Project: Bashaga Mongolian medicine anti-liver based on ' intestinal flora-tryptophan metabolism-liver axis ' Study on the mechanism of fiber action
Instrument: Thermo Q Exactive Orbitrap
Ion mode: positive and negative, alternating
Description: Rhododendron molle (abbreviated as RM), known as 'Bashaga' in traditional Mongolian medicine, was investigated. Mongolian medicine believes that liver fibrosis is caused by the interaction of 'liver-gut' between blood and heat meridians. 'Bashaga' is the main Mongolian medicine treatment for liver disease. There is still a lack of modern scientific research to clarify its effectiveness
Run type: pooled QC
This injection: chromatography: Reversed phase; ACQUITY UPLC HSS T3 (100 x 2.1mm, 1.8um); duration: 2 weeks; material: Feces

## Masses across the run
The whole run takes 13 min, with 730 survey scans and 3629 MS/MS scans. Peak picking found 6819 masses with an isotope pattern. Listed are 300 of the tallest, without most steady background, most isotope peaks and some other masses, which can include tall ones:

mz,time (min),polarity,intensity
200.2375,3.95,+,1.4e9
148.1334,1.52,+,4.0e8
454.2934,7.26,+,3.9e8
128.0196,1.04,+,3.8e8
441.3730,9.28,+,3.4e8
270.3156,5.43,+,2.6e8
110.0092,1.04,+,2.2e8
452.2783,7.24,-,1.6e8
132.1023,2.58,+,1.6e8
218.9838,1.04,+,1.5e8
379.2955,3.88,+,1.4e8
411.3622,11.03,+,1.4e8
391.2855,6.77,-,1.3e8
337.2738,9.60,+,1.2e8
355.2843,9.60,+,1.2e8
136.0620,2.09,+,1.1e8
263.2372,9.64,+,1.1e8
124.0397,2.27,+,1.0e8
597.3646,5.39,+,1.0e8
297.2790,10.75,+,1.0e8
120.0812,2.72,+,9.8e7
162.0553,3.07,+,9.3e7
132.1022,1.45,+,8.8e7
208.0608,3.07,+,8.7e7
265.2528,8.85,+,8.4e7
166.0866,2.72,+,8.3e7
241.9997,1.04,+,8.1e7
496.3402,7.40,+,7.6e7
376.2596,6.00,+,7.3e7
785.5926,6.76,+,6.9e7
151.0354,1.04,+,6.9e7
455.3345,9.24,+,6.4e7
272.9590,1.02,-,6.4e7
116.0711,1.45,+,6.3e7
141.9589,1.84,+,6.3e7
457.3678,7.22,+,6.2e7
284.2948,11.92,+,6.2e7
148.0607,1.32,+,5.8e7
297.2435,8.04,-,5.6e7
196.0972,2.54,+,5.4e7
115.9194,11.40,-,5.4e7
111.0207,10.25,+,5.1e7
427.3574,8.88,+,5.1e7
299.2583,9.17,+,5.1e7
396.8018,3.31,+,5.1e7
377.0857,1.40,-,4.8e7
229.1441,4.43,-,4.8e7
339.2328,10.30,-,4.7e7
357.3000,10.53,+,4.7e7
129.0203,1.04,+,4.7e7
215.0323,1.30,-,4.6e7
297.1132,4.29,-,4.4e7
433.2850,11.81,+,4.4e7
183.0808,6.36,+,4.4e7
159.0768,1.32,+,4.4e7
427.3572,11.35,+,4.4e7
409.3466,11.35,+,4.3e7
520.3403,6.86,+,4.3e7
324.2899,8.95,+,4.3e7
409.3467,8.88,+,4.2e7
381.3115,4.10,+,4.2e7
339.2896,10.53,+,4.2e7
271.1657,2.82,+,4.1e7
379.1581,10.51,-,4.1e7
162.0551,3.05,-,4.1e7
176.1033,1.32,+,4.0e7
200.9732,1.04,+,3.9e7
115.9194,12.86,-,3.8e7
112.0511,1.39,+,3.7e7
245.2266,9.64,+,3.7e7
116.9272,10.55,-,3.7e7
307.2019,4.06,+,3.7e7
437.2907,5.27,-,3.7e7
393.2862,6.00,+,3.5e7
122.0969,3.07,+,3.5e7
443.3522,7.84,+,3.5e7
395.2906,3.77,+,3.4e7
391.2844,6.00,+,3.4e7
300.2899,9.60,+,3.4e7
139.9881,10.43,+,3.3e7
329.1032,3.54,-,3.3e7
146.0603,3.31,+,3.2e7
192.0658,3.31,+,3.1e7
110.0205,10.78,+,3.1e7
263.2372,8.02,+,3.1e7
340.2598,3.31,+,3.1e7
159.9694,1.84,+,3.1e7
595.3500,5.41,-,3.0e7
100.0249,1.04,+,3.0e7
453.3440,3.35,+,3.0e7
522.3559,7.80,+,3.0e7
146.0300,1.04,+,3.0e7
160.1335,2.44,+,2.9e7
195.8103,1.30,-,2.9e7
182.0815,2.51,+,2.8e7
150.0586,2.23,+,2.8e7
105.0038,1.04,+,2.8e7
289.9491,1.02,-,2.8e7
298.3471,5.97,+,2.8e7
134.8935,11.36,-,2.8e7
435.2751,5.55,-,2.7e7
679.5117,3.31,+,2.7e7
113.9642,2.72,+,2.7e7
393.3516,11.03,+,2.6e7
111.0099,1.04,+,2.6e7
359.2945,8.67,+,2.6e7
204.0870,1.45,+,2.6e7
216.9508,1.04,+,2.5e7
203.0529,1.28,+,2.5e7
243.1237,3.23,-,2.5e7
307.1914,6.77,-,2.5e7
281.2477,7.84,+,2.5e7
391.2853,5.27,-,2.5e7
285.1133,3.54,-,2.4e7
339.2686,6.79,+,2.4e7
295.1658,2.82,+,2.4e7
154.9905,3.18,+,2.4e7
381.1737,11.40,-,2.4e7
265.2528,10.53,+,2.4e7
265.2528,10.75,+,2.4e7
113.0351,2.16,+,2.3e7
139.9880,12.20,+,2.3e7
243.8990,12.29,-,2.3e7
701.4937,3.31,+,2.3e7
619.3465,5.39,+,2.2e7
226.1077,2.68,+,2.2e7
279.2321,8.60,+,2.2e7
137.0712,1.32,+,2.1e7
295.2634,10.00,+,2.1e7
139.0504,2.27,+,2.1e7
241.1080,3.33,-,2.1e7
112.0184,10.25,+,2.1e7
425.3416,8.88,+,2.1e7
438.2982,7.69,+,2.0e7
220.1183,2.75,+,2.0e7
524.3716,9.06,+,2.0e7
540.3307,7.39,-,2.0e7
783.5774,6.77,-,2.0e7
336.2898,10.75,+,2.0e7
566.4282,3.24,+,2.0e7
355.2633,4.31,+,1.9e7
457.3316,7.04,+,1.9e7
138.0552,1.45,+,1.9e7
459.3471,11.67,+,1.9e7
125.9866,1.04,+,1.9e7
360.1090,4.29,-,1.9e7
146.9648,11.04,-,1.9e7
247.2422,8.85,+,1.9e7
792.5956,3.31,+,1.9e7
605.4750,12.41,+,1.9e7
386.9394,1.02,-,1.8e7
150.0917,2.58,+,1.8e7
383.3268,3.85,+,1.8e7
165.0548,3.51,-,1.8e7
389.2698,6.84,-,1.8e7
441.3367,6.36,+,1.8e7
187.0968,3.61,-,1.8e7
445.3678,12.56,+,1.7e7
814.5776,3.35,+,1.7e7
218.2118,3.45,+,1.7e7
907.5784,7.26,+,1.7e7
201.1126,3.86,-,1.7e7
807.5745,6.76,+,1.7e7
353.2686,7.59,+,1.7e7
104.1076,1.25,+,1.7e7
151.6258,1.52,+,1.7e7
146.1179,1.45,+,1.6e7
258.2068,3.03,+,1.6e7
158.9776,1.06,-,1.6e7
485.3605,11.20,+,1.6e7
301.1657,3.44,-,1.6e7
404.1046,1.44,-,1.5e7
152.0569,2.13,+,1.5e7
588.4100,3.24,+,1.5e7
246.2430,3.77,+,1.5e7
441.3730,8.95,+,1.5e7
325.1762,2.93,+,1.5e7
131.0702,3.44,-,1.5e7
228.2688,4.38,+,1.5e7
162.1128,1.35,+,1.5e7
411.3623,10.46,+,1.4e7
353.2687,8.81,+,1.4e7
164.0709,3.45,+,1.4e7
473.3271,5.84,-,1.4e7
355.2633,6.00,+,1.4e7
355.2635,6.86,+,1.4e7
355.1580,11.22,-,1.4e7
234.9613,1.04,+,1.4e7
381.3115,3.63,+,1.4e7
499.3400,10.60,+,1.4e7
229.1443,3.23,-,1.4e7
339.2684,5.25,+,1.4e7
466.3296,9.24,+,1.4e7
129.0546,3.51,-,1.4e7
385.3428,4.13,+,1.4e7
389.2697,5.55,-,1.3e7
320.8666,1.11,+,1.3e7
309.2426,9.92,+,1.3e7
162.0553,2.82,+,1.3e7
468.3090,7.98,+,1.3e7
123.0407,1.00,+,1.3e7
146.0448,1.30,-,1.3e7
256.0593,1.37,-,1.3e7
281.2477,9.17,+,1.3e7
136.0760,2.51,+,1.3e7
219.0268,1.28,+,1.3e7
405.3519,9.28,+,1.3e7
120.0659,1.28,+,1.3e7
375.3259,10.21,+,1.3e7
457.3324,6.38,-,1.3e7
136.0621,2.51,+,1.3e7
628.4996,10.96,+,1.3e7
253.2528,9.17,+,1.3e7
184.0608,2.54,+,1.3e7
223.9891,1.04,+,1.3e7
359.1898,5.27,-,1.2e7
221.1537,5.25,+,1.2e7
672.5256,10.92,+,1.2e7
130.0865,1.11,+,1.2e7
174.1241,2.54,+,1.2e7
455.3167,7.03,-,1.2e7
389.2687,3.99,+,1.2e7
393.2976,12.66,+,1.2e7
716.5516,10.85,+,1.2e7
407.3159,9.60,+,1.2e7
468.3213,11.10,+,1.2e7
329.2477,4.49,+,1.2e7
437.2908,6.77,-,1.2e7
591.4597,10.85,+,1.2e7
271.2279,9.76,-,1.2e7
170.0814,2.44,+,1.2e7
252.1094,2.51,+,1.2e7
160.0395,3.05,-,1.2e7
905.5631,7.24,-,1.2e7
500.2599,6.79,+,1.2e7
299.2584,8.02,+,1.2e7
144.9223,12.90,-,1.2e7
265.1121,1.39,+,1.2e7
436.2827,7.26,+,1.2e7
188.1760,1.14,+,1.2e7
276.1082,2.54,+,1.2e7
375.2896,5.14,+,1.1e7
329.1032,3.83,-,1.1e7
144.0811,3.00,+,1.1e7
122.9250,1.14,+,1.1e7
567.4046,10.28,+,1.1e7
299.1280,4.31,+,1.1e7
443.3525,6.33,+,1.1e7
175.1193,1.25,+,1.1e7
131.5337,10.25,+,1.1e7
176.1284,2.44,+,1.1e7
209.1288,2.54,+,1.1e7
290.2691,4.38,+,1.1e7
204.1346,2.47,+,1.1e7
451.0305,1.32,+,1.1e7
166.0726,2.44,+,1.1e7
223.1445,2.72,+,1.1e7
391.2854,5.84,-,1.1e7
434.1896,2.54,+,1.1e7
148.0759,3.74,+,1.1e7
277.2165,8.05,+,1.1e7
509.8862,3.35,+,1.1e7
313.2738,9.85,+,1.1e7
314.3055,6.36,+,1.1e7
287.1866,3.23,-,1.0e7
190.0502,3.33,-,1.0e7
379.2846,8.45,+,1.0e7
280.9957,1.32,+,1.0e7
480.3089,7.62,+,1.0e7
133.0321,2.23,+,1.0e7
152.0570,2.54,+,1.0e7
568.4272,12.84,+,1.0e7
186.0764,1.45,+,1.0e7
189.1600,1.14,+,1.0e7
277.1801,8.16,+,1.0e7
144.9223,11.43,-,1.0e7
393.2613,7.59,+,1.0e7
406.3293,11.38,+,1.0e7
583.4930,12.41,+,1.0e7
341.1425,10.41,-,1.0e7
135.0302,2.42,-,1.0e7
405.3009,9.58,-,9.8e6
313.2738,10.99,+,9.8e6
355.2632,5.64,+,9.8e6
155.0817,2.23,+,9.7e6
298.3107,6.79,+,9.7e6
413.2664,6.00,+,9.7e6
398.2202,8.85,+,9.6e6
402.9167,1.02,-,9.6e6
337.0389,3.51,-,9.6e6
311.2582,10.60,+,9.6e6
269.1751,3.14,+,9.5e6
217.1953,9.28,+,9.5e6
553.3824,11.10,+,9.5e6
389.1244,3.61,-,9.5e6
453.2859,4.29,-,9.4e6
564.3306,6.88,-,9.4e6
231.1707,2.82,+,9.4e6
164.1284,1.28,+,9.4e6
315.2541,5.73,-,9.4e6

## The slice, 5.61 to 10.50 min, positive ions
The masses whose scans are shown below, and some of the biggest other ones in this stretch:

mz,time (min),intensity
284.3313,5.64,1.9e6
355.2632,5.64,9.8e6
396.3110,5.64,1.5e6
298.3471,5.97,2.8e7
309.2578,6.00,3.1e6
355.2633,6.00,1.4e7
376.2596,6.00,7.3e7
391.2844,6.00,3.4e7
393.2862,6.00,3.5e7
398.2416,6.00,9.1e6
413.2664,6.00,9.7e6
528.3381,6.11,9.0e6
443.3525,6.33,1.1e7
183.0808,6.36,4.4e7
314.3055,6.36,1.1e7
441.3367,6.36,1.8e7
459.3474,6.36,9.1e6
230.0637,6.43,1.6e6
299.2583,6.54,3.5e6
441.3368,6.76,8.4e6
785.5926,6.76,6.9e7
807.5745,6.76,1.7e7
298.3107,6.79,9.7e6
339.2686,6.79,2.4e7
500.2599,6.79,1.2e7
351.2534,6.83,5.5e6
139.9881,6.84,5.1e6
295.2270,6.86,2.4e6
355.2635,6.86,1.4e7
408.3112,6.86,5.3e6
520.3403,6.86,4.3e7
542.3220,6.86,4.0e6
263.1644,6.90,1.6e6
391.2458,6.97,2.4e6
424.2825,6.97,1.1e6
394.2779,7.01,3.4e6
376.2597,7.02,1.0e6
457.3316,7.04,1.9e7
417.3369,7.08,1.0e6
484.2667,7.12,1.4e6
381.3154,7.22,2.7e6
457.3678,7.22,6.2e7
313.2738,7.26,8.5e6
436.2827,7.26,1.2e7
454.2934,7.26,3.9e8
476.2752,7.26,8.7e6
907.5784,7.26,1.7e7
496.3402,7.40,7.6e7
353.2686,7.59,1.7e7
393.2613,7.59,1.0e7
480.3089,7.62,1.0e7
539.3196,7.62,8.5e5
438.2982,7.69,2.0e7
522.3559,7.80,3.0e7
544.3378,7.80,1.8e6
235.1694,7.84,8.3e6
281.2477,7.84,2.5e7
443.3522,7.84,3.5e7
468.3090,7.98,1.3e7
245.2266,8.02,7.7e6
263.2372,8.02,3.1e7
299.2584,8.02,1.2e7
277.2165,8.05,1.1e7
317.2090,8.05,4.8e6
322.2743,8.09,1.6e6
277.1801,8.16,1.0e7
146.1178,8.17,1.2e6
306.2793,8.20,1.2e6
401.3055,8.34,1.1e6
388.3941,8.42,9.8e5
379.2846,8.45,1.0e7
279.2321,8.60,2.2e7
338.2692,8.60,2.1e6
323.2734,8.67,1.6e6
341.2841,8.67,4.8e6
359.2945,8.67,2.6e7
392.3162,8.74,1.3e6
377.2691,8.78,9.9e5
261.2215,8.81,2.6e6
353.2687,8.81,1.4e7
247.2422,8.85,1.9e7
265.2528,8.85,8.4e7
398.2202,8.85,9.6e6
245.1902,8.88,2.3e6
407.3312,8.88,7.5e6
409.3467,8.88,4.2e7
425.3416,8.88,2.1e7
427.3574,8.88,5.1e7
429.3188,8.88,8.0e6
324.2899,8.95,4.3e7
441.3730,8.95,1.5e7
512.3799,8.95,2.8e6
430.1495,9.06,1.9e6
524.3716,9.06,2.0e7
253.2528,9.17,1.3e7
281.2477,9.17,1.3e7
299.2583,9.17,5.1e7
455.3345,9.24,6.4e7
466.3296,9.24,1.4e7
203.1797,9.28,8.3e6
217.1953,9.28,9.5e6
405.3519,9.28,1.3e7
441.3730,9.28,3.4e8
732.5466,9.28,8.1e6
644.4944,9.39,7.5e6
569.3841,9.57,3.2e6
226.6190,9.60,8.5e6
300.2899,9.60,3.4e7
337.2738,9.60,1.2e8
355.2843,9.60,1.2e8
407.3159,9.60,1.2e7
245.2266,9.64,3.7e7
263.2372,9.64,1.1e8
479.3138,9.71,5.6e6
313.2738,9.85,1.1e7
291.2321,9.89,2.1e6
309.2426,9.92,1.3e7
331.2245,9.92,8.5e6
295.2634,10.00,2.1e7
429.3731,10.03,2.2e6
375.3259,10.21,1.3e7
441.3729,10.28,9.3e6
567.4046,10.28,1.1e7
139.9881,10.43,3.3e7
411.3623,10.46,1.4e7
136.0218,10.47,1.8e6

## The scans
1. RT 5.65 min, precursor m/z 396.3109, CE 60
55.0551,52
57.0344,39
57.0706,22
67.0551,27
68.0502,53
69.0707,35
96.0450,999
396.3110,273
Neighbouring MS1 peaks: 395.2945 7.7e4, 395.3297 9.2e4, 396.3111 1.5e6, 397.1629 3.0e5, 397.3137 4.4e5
The ion is C23H42NO4+.
Annotated peaks:
- 396.3110 = C23H42NO4+ precursor
- 96.0450 = C5H6NO+
- 68.0502 = C4H6N+
- 55.0551 = C4H7+

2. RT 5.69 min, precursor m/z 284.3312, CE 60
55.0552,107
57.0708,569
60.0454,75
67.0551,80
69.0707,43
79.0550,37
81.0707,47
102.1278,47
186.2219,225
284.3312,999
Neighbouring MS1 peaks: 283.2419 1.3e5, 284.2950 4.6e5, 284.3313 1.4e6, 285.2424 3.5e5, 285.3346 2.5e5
The ion is C19H42N+. Class: Organonitrogen compounds.
Annotated peaks:
- 284.3312 = C19H42N+ precursor
- 186.2219 = C12H28N+ loss of C7H14
- 102.1278 = C6H16N+ loss of C13H26
- 69.0707 = C5H9+
- 57.0708 = C4H9+
- 55.0552 = C4H7+

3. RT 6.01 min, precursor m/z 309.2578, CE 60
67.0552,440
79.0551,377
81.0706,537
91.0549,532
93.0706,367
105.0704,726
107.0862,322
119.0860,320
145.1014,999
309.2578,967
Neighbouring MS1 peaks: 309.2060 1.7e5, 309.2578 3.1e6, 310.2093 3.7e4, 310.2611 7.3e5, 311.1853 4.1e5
The ion is C23H33+. This ion alone may not settle the call.
Annotated peaks:
- 309.2578 = C23H33+ precursor
- 145.1014 = C11H13+ loss of C12H20
- 119.0860 = C9H11+ loss of C14H22
- 107.0862 = C8H11+
- 105.0704 = C8H9+
- 93.0706 = C7H9+
- 91.0549 = C7H7+
- 81.0706 = C6H9+
- 79.0551 = C6H7+
- 67.0552 = C5H7+

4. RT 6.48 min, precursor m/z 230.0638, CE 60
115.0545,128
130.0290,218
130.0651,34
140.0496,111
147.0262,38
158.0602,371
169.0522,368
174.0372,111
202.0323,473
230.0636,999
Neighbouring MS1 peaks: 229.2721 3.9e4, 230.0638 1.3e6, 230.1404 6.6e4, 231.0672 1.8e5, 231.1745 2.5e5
The ion is C13H12NOS+.
Annotated peaks:
- 230.0636 = C13H12NOS+ precursor
- 202.0323 = C11H8NOS+ loss of C2H4
- 174.0372 = C10H8NS+ loss of C3H4O
- 169.0522 = C11H7NO+•
- 158.0602 = C10H8NO+ loss of C3H4S
- 147.0262 = C9H7S+ loss of C4H5NO
- 140.0496 = C10H6N+ loss of C3H6OS
- 130.0651 = C9H8N+ loss of C4H4OS
- 115.0545 = C9H7+ loss of C4H5NOS

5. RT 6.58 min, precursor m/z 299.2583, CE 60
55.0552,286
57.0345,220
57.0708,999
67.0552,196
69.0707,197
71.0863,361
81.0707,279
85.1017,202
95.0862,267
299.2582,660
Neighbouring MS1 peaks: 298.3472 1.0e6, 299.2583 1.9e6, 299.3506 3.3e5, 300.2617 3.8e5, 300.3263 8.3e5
Tentatively the lipid MG 15:0 (C18H36O4, [M+H-H2O]+).
Annotated peaks:
- 299.2582 = C18H35O3+ precursor
- 95.0862 = C7H11+
- 85.1017 = C6H13+
- 81.0707 = C6H9+
- 71.0863 = C5H11+
- 69.0707 = C5H9+
- 67.0552 = C5H7+
- 57.0708 = C4H9+
- 57.0345 = C3H5O+
- 55.0552 = C4H7+

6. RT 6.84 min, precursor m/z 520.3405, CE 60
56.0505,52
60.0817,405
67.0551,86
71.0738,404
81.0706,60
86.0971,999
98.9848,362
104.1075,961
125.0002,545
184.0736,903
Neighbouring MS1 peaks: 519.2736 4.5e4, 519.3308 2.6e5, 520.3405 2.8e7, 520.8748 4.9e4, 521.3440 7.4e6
Fragments are those of a lysophosphatidylcholine. Mass fits LPC 18:2, C26H50NO7P, as [M+H]+.
Annotated peaks:
- 184.0736 = C5H15NO4P+
- 125.0002 = C2H6O4P+
- 104.1075 = C5H14NO+
- 98.9848 = H4O4P+
- 86.0971 = C5H12N+
- 81.0706 = C6H9+
- 67.0551 = C5H7+
- 60.0817 = C3H10N+
- 56.0505 = C3H6N+

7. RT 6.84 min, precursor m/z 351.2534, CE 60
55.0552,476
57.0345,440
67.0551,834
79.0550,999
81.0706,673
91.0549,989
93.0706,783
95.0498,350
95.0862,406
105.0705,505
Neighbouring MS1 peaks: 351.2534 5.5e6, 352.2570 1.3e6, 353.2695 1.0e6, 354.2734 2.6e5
C21H35O4+; most likely C21H34O4 as [M+H]+. No structure assigned. Class: Fatty Acyls.
Annotated peaks:
- 105.0705 = C8H9+
- 95.0862 = C7H11+
- 95.0498 = C6H7O+
- 93.0706 = C7H9+
- 91.0549 = C7H7+
- 81.0706 = C6H9+
- 79.0550 = C6H7+
- 67.0551 = C5H7+
- 57.0345 = C3H5O+
- 55.0552 = C4H7+

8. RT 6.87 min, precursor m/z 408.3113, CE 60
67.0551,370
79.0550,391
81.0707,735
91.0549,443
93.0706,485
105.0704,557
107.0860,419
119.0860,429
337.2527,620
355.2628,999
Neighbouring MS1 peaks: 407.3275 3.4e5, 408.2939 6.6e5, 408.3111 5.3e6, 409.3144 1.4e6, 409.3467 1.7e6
C24H42NO4+; most likely C24H38O4 as [M+NH4]+. No structure assigned. Class: Steroids and steroid derivatives.
Annotated peaks:
- 119.0860 = C9H11+
- 107.0860 = C8H11+
- 105.0704 = C8H9+
- 93.0706 = C7H9+
- 91.0549 = C7H7+
- 81.0707 = C6H9+
- 79.0550 = C6H7+
- 67.0551 = C5H7+

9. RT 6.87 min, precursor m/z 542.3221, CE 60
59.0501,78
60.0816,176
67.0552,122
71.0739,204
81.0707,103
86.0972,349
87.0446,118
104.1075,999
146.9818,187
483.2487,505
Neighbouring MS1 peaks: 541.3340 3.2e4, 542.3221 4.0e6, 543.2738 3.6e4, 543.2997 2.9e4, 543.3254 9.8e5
Appears at about the same time as scan 6, and the two masses fit one molecule, C26H50NO7P, as [M+H]+ there and [M+Na]+ here. So this ion is probably C26H50NNaO7P+.
Annotated peaks:
- 146.9818 = C2H5NaO4P+
- 104.1075 = C5H14NO+
- 87.0446 = C4H7O2+
- 86.0972 = C5H12N+
- 81.0707 = C6H9+
- 67.0552 = C5H7+
- 60.0816 = C3H10N+
- 59.0501 = C3H7O+

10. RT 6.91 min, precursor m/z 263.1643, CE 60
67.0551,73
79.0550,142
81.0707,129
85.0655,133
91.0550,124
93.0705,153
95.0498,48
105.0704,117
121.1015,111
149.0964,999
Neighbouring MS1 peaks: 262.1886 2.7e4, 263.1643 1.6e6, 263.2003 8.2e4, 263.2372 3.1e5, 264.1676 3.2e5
The ion is C16H23O3+.
Annotated peaks:
- 149.0964 = C10H13O+ loss of C6H10O2
- 121.1015 = C9H13+ loss of C7H10O3
- 105.0704 = C8H9+ loss of C8H14O3
- 95.0498 = C6H7O+ loss of C10H16O2
- 93.0705 = C7H9+ loss of C9H14O3
- 91.0550 = C7H7+ loss of C9H16O3
- 85.0655 = C5H9O+ loss of C11H14O2
- 81.0707 = C6H9+ loss of C10H14O3
- 79.0550 = C6H7+ loss of C10H16O3
- 67.0551 = C5H7+ loss of C11H16O3

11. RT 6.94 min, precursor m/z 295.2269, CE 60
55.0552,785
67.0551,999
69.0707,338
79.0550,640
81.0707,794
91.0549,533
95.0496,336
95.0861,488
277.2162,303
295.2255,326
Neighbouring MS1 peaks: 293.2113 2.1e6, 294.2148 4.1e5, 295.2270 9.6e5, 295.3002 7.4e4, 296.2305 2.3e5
C18H31O3+; most likely C18H30O3 as [M+H]+. No structure assigned.
Annotated peaks:
- 295.2255 = C18H31O3+ precursor
- 95.0861 = C7H11+
- 95.0496 = C6H7O+
- 91.0549 = C7H7+
- 81.0707 = C6H9+
- 79.0550 = C6H7+
- 69.0707 = C5H9+
- 67.0551 = C5H7+
- 55.0552 = C4H7+

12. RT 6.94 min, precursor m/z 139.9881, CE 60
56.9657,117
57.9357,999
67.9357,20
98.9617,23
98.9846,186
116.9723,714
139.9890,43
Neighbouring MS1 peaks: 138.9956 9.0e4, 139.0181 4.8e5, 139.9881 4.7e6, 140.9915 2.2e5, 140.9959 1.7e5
Reads as inorganic or metal-containing ion.

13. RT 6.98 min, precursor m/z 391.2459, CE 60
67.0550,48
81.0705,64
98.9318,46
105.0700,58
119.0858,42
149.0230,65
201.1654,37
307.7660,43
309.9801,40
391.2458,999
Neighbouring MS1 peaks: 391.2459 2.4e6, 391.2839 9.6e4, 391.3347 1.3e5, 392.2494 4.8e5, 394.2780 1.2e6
Ion formula probably C21H36NaO5+. A better scan would help confirm this.

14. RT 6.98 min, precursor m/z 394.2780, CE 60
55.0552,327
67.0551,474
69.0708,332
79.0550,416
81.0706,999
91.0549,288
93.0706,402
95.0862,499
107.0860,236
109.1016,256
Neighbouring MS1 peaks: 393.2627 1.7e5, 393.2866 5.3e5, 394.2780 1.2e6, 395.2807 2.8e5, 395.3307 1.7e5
C23H40NO2S+; most likely C23H39NO2S as [M+H]+. No structure assigned. Class: Prenol lipids.
Annotated peaks:
- 109.1016 = C8H13+
- 107.0860 = C8H11+
- 95.0862 = C7H11+
- 93.0706 = C7H9+
- 91.0549 = C7H7+
- 81.0706 = C6H9+
- 79.0550 = C6H7+
- 69.0708 = C5H9+
- 67.0551 = C5H7+
- 55.0552 = C4H7+
Chance of each structure for C23H39NO2S [M+H]+:
- S-geranylgeranyl-cysteine, CC(C)=CCCC(C)=CCCC(C)=CCCC(C)=CCSCC(N)C(=O)O, p=18%
- CC(C)=CCCC(C)=CCCC(C)=CCCC(C)=CCNC(CS)C(=O)O, p=10%
- CC(C)=CCCC(C)=CCC(C=C(C)CCC=C(C)C)OC(=O)C(N)CS, p=4%
- other, p=68%

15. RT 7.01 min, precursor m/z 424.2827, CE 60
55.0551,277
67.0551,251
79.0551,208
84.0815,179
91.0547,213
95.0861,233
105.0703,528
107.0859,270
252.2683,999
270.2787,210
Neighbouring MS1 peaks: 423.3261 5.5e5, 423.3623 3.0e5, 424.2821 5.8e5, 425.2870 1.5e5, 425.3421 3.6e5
Small ions: 107.0859 C8H11+, 105.0703 C8H9+, 95.0861 C7H11+, 91.0547 C7H7+, 84.0815 C5H10N+, 79.0551 C6H7+. Often a marker: 91.0547 (benzyl or tropylium), 84.0815 (lysine or pipecolate immonium); isomers are possible.

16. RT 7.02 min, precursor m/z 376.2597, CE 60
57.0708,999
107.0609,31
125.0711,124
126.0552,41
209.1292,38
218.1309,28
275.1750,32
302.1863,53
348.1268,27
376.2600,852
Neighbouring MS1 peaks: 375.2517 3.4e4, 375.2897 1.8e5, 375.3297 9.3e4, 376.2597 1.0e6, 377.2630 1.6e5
[M+H]+ of C21H33N3O3; a weak lead is CC(C)(C)C(=O)Nc1cc(NC(=O)C(C)(C)C)cc(NC(=O)C(C)(C)C)c1 or something close to it.
Annotated peaks:
- 376.2600 = C21H34N3O3+ precursor
- 126.0552 = C6H8NO2+
- 125.0711 = C6H9N2O+
- 57.0708 = C4H9+
Chance of each structure for C21H33N3O3 [M+H]+:
- CC(C)(C)C(=O)Nc1cc(NC(=O)C(C)(C)C)cc(NC(=O)C(C)(C)C)c1, p=39%
- CC(C)CC(=O)Nc1cc(NC(=O)C(C)(C)C)cc(NC(=O)C(C)(C)C)c1, p=7%
- CC(C)(C)C(=O)Nc1cccc(NC(=O)C(C)(C)C)c1NC(=O)C(C)(C)C, p=3%
- CC(C)(C)C(=O)Nc1ccc(NC(=O)C(C)(C)C)c(NC(=O)C(C)(C)C)c1, p=3%
- other, p=48%

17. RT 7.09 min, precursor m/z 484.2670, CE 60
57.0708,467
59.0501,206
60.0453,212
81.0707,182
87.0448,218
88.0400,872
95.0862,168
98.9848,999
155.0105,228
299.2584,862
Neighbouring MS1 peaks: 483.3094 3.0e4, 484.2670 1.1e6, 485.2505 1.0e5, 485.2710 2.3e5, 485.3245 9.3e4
Tentatively the lipid LPS 15:0 (C21H42NO9P, [M+H]+).
Annotated peaks:
- 155.0105 = C3H8O5P+
- 98.9848 = H4O4P+
- 95.0862 = C7H11+
- 88.0400 = C3H6NO2+
- 87.0448 = C4H7O2+
- 81.0707 = C6H9+
- 60.0453 = C2H6NO+
- 59.0501 = C3H7O+
- 57.0708 = C4H9+

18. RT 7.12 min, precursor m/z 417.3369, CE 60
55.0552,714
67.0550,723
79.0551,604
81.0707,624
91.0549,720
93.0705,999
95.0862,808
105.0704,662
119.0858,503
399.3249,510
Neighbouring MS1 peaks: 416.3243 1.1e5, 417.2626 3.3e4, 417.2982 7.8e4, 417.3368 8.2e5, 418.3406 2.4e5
The ion is C27H45O3+. Class: Steroids and steroid derivatives.
Annotated peaks:
- 119.0858 = C9H11+
- 105.0704 = C8H9+
- 95.0862 = C7H11+
- 93.0705 = C7H9+
- 91.0549 = C7H7+
- 81.0707 = C6H9+
- 79.0551 = C6H7+
- 67.0550 = C5H7+
- 55.0552 = C4H7+

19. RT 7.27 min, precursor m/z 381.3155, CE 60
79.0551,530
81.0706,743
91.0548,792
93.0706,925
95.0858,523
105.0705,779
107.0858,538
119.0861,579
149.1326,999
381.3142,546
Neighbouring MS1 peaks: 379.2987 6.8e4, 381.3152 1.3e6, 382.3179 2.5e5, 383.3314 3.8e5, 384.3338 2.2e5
Small ions: 119.0861 C9H11+, 107.0858 C8H11+, 105.0705 C8H9+, 95.0858 C7H11+, 93.0706 C7H9+, 91.0548 C7H7+, 81.0706 C6H9+, 79.0551 C6H7+. Often a marker: 91.0548 (benzyl or tropylium); isomers are possible.

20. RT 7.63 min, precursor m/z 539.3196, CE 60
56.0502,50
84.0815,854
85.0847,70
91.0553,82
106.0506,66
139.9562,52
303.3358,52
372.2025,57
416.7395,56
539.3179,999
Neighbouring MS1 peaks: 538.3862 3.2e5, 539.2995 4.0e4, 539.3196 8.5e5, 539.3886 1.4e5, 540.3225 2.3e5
Ranked ion formulas (unconfirmed): C23H48N4O8P+ 0.38; C27H48N4O3PS+ 0.19. Small ions: 106.0506 C3H8NO3+, 84.0815 C5H10N+, 56.0502 C3H6N+. Often a marker: 84.0815 (lysine or pipecolate immonium); isomers are possible.

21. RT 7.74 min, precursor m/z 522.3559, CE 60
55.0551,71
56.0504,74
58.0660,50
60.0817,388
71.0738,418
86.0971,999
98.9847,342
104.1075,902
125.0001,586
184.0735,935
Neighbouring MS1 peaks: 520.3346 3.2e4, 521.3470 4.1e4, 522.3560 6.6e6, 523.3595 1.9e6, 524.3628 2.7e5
[M+H]+ of LPC 18:1, C26H52NO7P (rule-based lipid annotation).
Annotated peaks:
- 184.0735 = C5H15NO4P+
- 125.0001 = C2H6O4P+
- 104.1075 = C5H14NO+
- 98.9847 = H4O4P+
- 86.0971 = C5H12N+
- 60.0817 = C3H10N+
- 58.0660 = C3H8N+
- 56.0504 = C3H6N+
- 55.0551 = C4H7+

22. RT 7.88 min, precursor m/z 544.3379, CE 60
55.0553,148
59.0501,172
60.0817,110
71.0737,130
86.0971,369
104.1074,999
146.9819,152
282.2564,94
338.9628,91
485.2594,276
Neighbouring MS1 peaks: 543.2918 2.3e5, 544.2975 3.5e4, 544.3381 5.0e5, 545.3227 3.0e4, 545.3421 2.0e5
Comes out with scan 21, and the two masses fit one molecule, C26H52NO7P, as [M+H]+ there and [M+Na]+ here. The ion is then C26H52NNaO7P+.
Annotated peaks:
- 146.9819 = C2H5NaO4P+
- 104.1074 = C5H14NO+
- 86.0971 = C5H12N+
- 60.0817 = C3H10N+
- 59.0501 = C3H7O+
- 55.0553 = C4H7+

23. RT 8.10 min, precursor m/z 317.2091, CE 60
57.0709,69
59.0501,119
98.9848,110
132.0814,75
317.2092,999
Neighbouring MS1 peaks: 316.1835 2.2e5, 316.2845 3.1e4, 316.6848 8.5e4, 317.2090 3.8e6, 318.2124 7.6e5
C18H30NaO3+; most likely C18H30O3 as [M+Na]+. No structure assigned. This ion alone may not settle the call.
Annotated peaks:
- 317.2092 = C18H30NaO3+ precursor
- 59.0501 = C3H7O+
- 57.0709 = C4H9+

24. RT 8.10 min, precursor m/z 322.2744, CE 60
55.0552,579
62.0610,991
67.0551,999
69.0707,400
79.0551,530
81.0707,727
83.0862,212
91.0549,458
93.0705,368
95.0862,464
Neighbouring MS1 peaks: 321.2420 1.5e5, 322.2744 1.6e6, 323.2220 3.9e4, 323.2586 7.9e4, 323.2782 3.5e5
Level 3: NAE 18:3 | C20H35NO2 | [M+H]+. Double-bond position and branching are not determined.
Annotated peaks:
- 95.0862 = C7H11+
- 93.0705 = C7H9+
- 91.0549 = C7H7+
- 83.0862 = C6H11+
- 81.0707 = C6H9+
- 79.0551 = C6H7+
- 69.0707 = C5H9+
- 67.0551 = C5H7+
- 62.0610 = C2H8NO+
- 55.0552 = C4H7+

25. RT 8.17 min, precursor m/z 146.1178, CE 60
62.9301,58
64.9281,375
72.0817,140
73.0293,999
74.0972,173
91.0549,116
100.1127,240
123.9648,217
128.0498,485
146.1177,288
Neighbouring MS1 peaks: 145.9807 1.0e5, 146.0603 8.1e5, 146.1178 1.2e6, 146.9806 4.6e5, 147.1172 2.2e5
Ion formula probably C7H16NO2+. The call may need more than this one scan.
Annotated peaks:
- 146.1177 = C7H16NO2+ precursor
- 100.1127 = C6H14N+ loss of CH2O2
- 74.0972 = C4H12N+ loss of C3H4O2
- 73.0293 = C3H5O2+ loss of C4H11N
- 72.0817 = C4H10N+ loss of C3H6O2

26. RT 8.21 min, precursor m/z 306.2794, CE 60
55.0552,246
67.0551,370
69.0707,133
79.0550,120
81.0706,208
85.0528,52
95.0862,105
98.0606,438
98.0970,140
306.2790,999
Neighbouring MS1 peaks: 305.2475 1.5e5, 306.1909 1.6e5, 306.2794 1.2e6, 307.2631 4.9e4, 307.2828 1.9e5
The ion is C20H36NO+.
Annotated peaks:
- 306.2790 = C20H36NO+ precursor
- 98.0970 = C6H12N+
- 98.0606 = C5H8NO+
- 95.0862 = C7H11+
- 81.0706 = C6H9+
- 79.0550 = C6H7+
- 69.0707 = C5H9+
- 67.0551 = C5H7+
- 55.0552 = C4H7+
Chance of each structure for C20H35NO [M+H]+:
- 2-[(8Z,11Z)-heptadeca-8,11-dienyl]-4,5-dihydro-1,3-oxazole, CCCCCC=CCC=CCCCCCCCC1=NCCO1, p=29%
- other, p=71%

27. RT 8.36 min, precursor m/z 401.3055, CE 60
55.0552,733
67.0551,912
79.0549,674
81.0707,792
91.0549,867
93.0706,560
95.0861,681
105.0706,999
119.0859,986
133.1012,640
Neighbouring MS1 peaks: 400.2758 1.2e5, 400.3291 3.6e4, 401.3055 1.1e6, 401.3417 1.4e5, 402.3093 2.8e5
The ion is C26H41O3+.
Annotated peaks:
- 133.1012 = C10H13+
- 119.0859 = C9H11+
- 105.0706 = C8H9+
- 95.0861 = C7H11+
- 93.0706 = C7H9+
- 91.0549 = C7H7+
- 81.0707 = C6H9+
- 79.0549 = C6H7+
- 67.0551 = C5H7+
- 55.0552 = C4H7+

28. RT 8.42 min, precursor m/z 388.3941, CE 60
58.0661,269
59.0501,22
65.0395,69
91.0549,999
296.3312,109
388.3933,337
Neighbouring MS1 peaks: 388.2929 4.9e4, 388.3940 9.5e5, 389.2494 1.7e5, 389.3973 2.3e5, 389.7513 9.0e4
N-Benzyldimethylstearyl ammonium, CCCCCCCCCCCCCCCCCC[N+](C)(C)Cc1ccccc1 or a close isomer (C27H50N, [M]+). Class: Benzene and substituted derivatives.
Annotated peaks:
- 388.3933 = C27H50N+ precursor
- 91.0549 = C7H7+
- 65.0395 = C5H5+
- 58.0661 = C3H8N+

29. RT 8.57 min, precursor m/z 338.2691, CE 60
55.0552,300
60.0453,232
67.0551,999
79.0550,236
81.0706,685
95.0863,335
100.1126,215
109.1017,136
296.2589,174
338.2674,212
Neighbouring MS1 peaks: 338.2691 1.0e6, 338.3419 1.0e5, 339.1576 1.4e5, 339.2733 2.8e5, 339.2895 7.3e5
The ion is C20H36NO3+.
Annotated peaks:
- 338.2674 = C20H36NO3+ precursor
- 109.1017 = C8H13+
- 100.1126 = C6H14N+
- 95.0863 = C7H11+
- 81.0706 = C6H9+
- 79.0550 = C6H7+
- 67.0551 = C5H7+
- 60.0453 = C2H6NO+
- 55.0552 = C4H7+
Chance of each structure for C20H35NO3 [M+H]+:
- 2-acetamidooctadeca-9,12-dienoic acid, CCCCCC=CCC=CCCCCCCC(NC(C)=O)C(=O)O, p=33%
- [(2S,3R,11E)-2-acetamidohexadeca-11,15-dien-3-yl] acetate, C=CCCC=CCCCCCCCC(OC(C)=O)C(C)NC(C)=O, p=10%
- other, p=57%

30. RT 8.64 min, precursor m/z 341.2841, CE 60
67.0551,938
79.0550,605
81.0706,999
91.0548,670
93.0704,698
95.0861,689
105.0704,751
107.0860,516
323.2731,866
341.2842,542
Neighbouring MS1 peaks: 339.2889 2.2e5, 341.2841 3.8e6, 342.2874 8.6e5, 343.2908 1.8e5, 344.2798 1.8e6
The ion is C24H37O+.
Annotated peaks:
- 341.2842 = C24H37O+ precursor
- 107.0860 = C8H11+
- 105.0704 = C8H9+
- 95.0861 = C7H11+
- 93.0704 = C7H9+
- 91.0548 = C7H7+
- 81.0706 = C6H9+
- 79.0550 = C6H7+
- 67.0551 = C5H7+

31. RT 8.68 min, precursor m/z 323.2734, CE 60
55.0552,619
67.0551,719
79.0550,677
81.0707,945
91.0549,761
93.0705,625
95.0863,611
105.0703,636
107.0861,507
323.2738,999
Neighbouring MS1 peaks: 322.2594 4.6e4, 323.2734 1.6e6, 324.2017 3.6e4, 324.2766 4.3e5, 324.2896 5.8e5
The ion is C24H35+. This ion alone may not settle the call.
Annotated peaks:
- 323.2738 = C24H35+ precursor
- 107.0861 = C8H11+
- 105.0703 = C8H9+
- 95.0863 = C7H11+
- 93.0705 = C7H9+
- 91.0549 = C7H7+
- 81.0707 = C6H9+
- 79.0550 = C6H7+
- 67.0551 = C5H7+
- 55.0552 = C4H7+

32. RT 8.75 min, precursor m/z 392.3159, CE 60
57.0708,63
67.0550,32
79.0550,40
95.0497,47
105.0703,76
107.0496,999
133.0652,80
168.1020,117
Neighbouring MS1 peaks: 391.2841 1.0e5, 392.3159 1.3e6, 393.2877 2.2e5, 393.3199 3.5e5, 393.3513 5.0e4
C24H42NO3+; most likely C24H41NO3 as [M+H]+. No structure assigned. Class: Benzene and substituted derivatives.
Annotated peaks:
- 168.1020 = C9H14NO2+
- 133.0652 = C9H9O+
- 107.0496 = C7H7O+
- 105.0703 = C8H9+
- 95.0497 = C6H7O+
- 79.0550 = C6H7+
- 57.0708 = C4H9+
Chance of each structure for C24H41NO3 [M+H]+:
- CCCCCCCCCCCCCCC(=O)NC(CO)Cc1ccc(O)cc1 (in silico), p=16%
- other, p=84%

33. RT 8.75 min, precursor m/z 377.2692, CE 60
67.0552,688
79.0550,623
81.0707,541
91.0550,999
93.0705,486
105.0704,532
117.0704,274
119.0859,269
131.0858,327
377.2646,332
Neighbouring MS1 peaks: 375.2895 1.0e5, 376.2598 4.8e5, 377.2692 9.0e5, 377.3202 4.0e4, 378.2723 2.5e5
Probably MG 20:5, C23H36O4, as [M+H]+.
Annotated peaks:
- 131.0858 = C10H11+
- 119.0859 = C9H11+
- 117.0704 = C9H9+
- 105.0704 = C8H9+
- 93.0705 = C7H9+
- 91.0550 = C7H7+
- 81.0707 = C6H9+
- 79.0550 = C6H7+
- 67.0552 = C5H7+

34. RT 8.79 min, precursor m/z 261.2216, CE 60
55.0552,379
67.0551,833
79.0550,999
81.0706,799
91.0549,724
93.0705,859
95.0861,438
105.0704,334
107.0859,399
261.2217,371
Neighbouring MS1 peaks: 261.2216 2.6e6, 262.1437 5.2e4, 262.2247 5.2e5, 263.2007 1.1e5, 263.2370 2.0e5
The ion is C18H29O+.
Annotated peaks:
- 261.2217 = C18H29O+ precursor
- 107.0859 = C8H11+ loss of C10H18O
- 105.0704 = C8H9+ loss of C10H20O
- 95.0861 = C7H11+ loss of C11H18O
- 93.0705 = C7H9+ loss of C11H20O
- 91.0549 = C7H7+ loss of C11H22O
- 81.0706 = C6H9+ loss of C12H20O
- 79.0550 = C6H7+ loss of C12H22O
- 67.0551 = C5H7+ loss of C13H22O
- 55.0552 = C4H7+

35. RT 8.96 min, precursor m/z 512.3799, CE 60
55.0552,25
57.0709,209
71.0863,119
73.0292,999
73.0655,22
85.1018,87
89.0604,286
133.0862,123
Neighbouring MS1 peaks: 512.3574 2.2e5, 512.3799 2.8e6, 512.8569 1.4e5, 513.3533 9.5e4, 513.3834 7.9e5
C25H54NO9+; most likely C25H50O9 as [M+NH4]+. No structure assigned. Class: Carboxylic acids and derivatives.
Annotated peaks:
- 133.0862 = C6H13O3+
- 89.0604 = C4H9O2+
- 85.1018 = C6H13+
- 73.0292 = C3H5O2+
- 71.0863 = C5H11+
- 57.0709 = C4H9+
Chance of each structure for C25H50O9 [M+NH4]+:
- CCCCCCCCCCOCCOCCOCCOCCOCCOCCOCCOC=O (in silico), p=16%
- other, p=84%

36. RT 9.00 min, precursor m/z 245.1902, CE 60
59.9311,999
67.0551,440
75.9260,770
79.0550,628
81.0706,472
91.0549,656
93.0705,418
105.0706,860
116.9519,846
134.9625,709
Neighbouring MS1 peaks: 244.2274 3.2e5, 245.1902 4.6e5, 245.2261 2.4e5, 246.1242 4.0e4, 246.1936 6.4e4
The ion is C17H25O+.
Annotated peaks:
- 105.0706 = C8H9+ loss of C9H16O
- 93.0705 = C7H9+ loss of C10H16O
- 91.0549 = C7H7+ loss of C10H18O
- 81.0706 = C6H9+ loss of C11H16O
- 79.0550 = C6H7+ loss of C11H18O
- 67.0551 = C5H7+ loss of C12H18O

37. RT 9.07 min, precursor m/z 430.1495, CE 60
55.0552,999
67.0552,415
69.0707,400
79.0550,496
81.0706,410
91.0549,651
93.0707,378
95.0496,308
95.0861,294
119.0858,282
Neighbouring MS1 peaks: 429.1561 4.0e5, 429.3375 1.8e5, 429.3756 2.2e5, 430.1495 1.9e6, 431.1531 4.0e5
Small ions: 119.0858 C9H11+, 95.0861 C7H11+, 95.0496 C6H7O+, 93.0707 C7H9+, 91.0549 C7H7+, 81.0706 C6H9+, 79.0550 C6H7+, 69.0707 C5H9+. Often a marker: 91.0549 (benzyl or tropylium); isomers are possible.

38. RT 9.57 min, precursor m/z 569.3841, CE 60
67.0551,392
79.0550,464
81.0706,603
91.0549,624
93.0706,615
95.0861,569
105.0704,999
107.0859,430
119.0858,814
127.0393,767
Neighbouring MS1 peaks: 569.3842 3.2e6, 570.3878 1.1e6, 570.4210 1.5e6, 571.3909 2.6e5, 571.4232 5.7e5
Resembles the [M+H]+ spectrum of carbenoxolone (CC1(C(=O)O)CCC2(C)CCC3(C)C(=CC(=O)C4C5(C)CCC(OC(=O)CCC(=O)O)C(C)(C)C5CCC43C)C2C1, m/z 571.3629); the precursor differs by +CH2 -O. That gives C35H52O6 ([M+H]+). The formula is firmer than the structure.
Annotated peaks:
- 119.0858 = C9H11+
- 107.0859 = C8H11+
- 105.0704 = C8H9+
- 95.0861 = C7H11+
- 93.0706 = C7H9+
- 91.0549 = C7H7+
- 81.0706 = C6H9+
- 79.0550 = C6H7+
- 67.0551 = C5H7+

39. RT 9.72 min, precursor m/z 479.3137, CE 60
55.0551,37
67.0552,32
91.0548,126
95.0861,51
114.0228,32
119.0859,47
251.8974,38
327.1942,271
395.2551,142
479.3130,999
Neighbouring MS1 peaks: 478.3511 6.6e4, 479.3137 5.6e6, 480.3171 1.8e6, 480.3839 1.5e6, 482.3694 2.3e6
The ion is C29H44NaO4+.
Annotated peaks:
- 479.3130 = C29H44NaO4+ precursor
- 327.1942 = C19H28NaO3+ loss of C10H16O
- 119.0859 = C9H11+
- 95.0861 = C7H11+
- 91.0548 = C7H7+
- 67.0552 = C5H7+
- 55.0551 = C4H7+

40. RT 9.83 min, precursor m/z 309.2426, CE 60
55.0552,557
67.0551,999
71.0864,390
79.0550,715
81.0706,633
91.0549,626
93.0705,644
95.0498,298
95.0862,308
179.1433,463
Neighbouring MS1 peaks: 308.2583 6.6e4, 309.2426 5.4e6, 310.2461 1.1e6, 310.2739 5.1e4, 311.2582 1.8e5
Tentatively the lipid FA 18:3;O methyl ester (C19H32O3, [M+H]+).
Annotated peaks:
- 179.1433 = C12H19O+ loss of C7H14O2
- 95.0862 = C7H11+
- 95.0498 = C6H7O+
- 93.0705 = C7H9+
- 91.0549 = C7H7+
- 81.0706 = C6H9+
- 79.0550 = C6H7+
- 71.0864 = C5H11+
- 67.0551 = C5H7+
- 55.0552 = C4H7+

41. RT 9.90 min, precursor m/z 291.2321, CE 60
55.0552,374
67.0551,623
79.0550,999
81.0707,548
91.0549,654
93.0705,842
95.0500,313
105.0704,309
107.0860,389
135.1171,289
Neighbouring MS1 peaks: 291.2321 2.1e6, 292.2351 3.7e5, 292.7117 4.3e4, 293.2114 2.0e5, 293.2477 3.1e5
Elutes with scan 40, and together they fit one molecule, C19H32O3, as [M+H]+ there and [M+H-H2O]+ here. The ion is then C19H31O2+.
Annotated peaks:
- 135.1171 = C10H15+ loss of C9H16O2
- 107.0860 = C8H11+ loss of C11H20O2
- 105.0704 = C8H9+ loss of C11H22O2
- 95.0500 = C6H7O+ loss of C13H24O
- 93.0705 = C7H9+ loss of C12H22O2
- 91.0549 = C7H7+
- 81.0707 = C6H9+
- 79.0550 = C6H7+
- 67.0551 = C5H7+
- 55.0552 = C4H7+

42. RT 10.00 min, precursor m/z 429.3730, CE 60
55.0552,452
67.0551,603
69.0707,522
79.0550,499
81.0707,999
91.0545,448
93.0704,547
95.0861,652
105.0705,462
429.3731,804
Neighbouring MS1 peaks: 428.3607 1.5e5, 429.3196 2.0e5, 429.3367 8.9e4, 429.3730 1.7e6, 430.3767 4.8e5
The ion is C29H49O2+. Class: Steroids and steroid derivatives.
Annotated peaks:
- 429.3731 = C29H49O2+ precursor
- 105.0705 = C8H9+
- 95.0861 = C7H11+
- 93.0704 = C7H9+
- 91.0545 = C7H7+
- 81.0707 = C6H9+
- 79.0550 = C6H7+
- 69.0707 = C5H9+
- 67.0551 = C5H7+
- 55.0552 = C4H7+

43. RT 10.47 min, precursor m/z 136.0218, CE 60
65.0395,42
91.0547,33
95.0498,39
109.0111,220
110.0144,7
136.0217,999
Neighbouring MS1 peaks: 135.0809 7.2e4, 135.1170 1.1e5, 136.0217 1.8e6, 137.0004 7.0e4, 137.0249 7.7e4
Ion formula probably C7H6NS+.
Annotated peaks:
- 136.0217 = C7H6NS+ precursor
- 109.0111 = C6H5S+ loss of HCN
- 65.0395 = C5H5+ loss of C2HNS

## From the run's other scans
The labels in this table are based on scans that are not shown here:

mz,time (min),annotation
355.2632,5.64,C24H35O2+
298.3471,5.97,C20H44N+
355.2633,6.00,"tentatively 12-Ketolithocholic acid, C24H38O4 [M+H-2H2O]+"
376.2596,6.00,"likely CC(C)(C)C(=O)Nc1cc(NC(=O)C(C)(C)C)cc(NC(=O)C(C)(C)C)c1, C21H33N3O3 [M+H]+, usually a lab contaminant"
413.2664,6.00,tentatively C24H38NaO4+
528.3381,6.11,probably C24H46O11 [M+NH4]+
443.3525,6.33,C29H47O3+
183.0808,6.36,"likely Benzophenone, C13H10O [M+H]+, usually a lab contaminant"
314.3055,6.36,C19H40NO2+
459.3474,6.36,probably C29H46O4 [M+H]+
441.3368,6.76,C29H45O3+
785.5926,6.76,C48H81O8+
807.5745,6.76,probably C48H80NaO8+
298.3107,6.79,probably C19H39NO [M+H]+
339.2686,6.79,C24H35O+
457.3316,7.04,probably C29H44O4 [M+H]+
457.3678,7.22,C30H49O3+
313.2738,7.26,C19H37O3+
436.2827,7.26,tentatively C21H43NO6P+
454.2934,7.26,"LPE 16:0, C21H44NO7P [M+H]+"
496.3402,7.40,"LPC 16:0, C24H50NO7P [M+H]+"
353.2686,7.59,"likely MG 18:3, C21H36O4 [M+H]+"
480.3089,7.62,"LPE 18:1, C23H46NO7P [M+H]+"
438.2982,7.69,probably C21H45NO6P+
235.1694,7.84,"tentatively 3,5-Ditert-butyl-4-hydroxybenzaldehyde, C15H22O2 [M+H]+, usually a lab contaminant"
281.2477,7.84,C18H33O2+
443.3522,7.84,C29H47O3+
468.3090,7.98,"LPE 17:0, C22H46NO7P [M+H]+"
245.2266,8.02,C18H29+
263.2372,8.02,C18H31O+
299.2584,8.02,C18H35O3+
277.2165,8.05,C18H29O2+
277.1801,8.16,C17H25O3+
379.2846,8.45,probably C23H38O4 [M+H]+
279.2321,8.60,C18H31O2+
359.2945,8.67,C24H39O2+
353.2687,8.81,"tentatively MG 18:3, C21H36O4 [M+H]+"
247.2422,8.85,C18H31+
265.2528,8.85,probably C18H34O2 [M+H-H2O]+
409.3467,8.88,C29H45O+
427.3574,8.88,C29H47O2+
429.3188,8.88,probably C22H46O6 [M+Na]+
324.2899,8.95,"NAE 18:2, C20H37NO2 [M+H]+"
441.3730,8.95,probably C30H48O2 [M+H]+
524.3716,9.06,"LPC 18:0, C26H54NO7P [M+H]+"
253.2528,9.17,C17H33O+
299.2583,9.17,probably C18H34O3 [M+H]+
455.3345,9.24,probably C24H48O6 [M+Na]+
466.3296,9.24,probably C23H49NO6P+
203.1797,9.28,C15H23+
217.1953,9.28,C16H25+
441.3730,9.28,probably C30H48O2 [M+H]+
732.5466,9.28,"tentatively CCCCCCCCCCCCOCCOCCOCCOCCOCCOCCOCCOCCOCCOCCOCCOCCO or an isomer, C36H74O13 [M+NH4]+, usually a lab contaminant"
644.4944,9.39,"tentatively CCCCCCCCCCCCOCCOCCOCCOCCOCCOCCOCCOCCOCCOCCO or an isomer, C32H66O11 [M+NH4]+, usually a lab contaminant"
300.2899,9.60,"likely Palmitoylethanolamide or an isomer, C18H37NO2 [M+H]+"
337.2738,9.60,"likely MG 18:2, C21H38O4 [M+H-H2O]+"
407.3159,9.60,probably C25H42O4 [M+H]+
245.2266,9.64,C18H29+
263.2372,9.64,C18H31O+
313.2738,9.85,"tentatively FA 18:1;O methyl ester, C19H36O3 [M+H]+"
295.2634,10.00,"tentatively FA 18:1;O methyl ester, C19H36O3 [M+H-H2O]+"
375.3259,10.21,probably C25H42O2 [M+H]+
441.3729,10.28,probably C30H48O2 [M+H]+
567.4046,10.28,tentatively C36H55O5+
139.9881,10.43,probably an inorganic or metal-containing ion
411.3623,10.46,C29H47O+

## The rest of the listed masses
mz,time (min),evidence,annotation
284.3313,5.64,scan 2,C19H42N+
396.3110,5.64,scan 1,C23H42NO4+
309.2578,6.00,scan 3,probably C23H33+
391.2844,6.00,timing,probably [M+H]+ of the molecule that gives 355.2633 (tentatively 12-Ketolithocholic acid)
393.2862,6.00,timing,"probably [M+NH4]+ of the molecule that gives 376.2596 (C21H33N3O3), usually a lab contaminant"
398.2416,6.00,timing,"probably [M+Na]+ of the molecule that gives 376.2596 (C21H33N3O3), usually a lab contaminant"
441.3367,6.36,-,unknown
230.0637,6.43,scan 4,C13H12NOS+
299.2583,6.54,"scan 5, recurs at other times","tentatively MG 15:0, C18H36O4 [M+H-H2O]+ (perhaps background, or a peak's tail)"
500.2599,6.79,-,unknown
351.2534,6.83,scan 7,probably C21H34O4 [M+H]+
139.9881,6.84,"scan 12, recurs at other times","probably an inorganic or metal-containing ion (perhaps background, or a peak's tail)"
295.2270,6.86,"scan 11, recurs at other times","probably C18H30O3 [M+H]+ (perhaps background, or a peak's tail)"
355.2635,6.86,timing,probably [M+H-2H2O]+ of the molecule that gives 408.3112 (C24H38O4)
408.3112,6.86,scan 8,probably C24H38O4 [M+NH4]+
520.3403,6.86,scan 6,"LPC 18:2, C26H50NO7P [M+H]+"
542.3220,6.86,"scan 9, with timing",probably [M+Na]+ of the molecule that gives 520.3403 (LPC 18:2)
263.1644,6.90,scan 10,C16H23O3+
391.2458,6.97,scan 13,tentatively C21H36NaO5+
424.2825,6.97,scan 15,unknown
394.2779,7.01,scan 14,probably C23H39NO2S [M+H]+
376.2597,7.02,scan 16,"tentatively CC(C)(C)C(=O)Nc1cc(NC(=O)C(C)(C)C)cc(NC(=O)C(C)(C)C)c1 or an isomer, C21H33N3O3 [M+H]+, usually a lab contaminant"
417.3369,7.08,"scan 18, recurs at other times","C27H45O3+ (perhaps background, or a peak's tail)"
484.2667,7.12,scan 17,"tentatively LPS 15:0, C21H42NO9P [M+H]+"
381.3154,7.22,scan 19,unknown
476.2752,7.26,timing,probably [M+Na]+ of the molecule that gives 454.2934 (LPE 16:0)
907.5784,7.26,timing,probably [2M+H]+ of the molecule that gives 454.2934 (LPE 16:0)
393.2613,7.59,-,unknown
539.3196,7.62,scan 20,unknown
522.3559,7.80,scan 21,"LPC 18:1, C26H52NO7P [M+H]+"
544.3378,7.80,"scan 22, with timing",probably [M+Na]+ of the molecule that gives 522.3559 (LPC 18:1)
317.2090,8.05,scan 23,probably C18H30O3 [M+Na]+
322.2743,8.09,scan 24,"NAE 18:3, C20H35NO2 [M+H]+"
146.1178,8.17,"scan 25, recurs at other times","tentatively C7H16NO2+ (perhaps background, or a peak's tail)"
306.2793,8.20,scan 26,C20H36NO+
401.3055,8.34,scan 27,C26H41O3+
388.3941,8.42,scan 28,"N-Benzyldimethylstearyl ammonium or an isomer, C27H50N [M]+, usually a lab contaminant"
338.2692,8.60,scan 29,C20H36NO3+
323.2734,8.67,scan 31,probably C24H35+
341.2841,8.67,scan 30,C24H37O+
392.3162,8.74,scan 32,probably C24H41NO3 [M+H]+
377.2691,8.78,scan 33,"likely MG 20:5, C23H36O4 [M+H]+"
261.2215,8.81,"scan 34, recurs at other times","C18H29O+ (perhaps background, or a peak's tail)"
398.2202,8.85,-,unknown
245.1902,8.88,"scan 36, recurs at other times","C17H25O+ (perhaps background, or a peak's tail)"
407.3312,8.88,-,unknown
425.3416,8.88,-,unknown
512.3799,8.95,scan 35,"probably C25H50O9 [M+NH4]+, in a PEG-type series, so probably a contaminant"
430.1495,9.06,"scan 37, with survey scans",probably an isotope peak of 428.1525
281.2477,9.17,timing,probably [M+H-H2O]+ of the molecule that gives 299.2583 (C18H34O3)
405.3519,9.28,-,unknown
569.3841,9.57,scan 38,probably C35H52O6 [M+H]+
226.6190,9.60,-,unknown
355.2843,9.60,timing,probably [M+H]+ of the molecule that gives 337.2738 (likely MG 18:2)
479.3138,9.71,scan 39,C29H44NaO4+
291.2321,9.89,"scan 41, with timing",probably [M+H-H2O]+ of the molecule that gives 309.2426 (tentatively FA 18:3;O methyl ester)
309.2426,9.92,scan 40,"tentatively FA 18:3;O methyl ester, C19H32O3 [M+H]+"
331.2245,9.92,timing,probably [M+Na]+ of the molecule that gives 309.2426 (tentatively FA 18:3;O methyl ester)
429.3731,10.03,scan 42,C29H49O2+
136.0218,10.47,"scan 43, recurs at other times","tentatively C7H6NS+ (perhaps background, or a peak's tail)"

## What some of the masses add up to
- At 6.00 min, 3 masses probably come from one molecule, likely CC(C)(C)C(=O)Nc1cc(NC(=O)C(C)(C)C)cc(NC(=O)C(C)(C)C)c1 (C21H33N3O3), usually a lab contaminant: 376.2596 [M+H]+, 398.2416 [M+Na]+ and 393.2862 [M+NH4]+.
- At 6.00 min, 2 masses probably come from one molecule, tentatively 12-Ketolithocholic acid (C24H38O4): 355.2633 [M+H-2H2O]+ and 391.2844 [M+H]+.
- At 6.86 min, 2 masses probably come from one molecule, LPC 18:2 (C26H50NO7P): 520.3403 [M+H]+ and 542.3220 [M+Na]+.
- At 6.86 min, 2 masses probably come from one molecule, C24H38O4: 408.3112 [M+NH4]+ and 355.2635 [M+H-2H2O]+.
- At 7.26 min, 3 masses probably come from one molecule, LPE 16:0 (C21H44NO7P): 454.2934 [M+H]+, 476.2752 [M+Na]+ and 907.5784 [2M+H]+.
- At 7.80 min, 2 masses probably come from one molecule, LPC 18:1 (C26H52NO7P): 522.3559 [M+H]+ and 544.3378 [M+Na]+.
- At 9.17 min, 2 masses probably come from one molecule, C18H34O3: 299.2583 [M+H]+ and 281.2477 [M+H-H2O]+.
- At 9.60 min, 2 masses probably come from one molecule, likely MG 18:2 (C21H38O4): 337.2738 [M+H-H2O]+ and 355.2843 [M+H]+.
- At 9.92 min, 3 masses probably come from one molecule, tentatively FA 18:3;O methyl ester (C19H32O3): 309.2426 [M+H]+, 331.2245 [M+Na]+ and 291.2321 [M+H-H2O]+.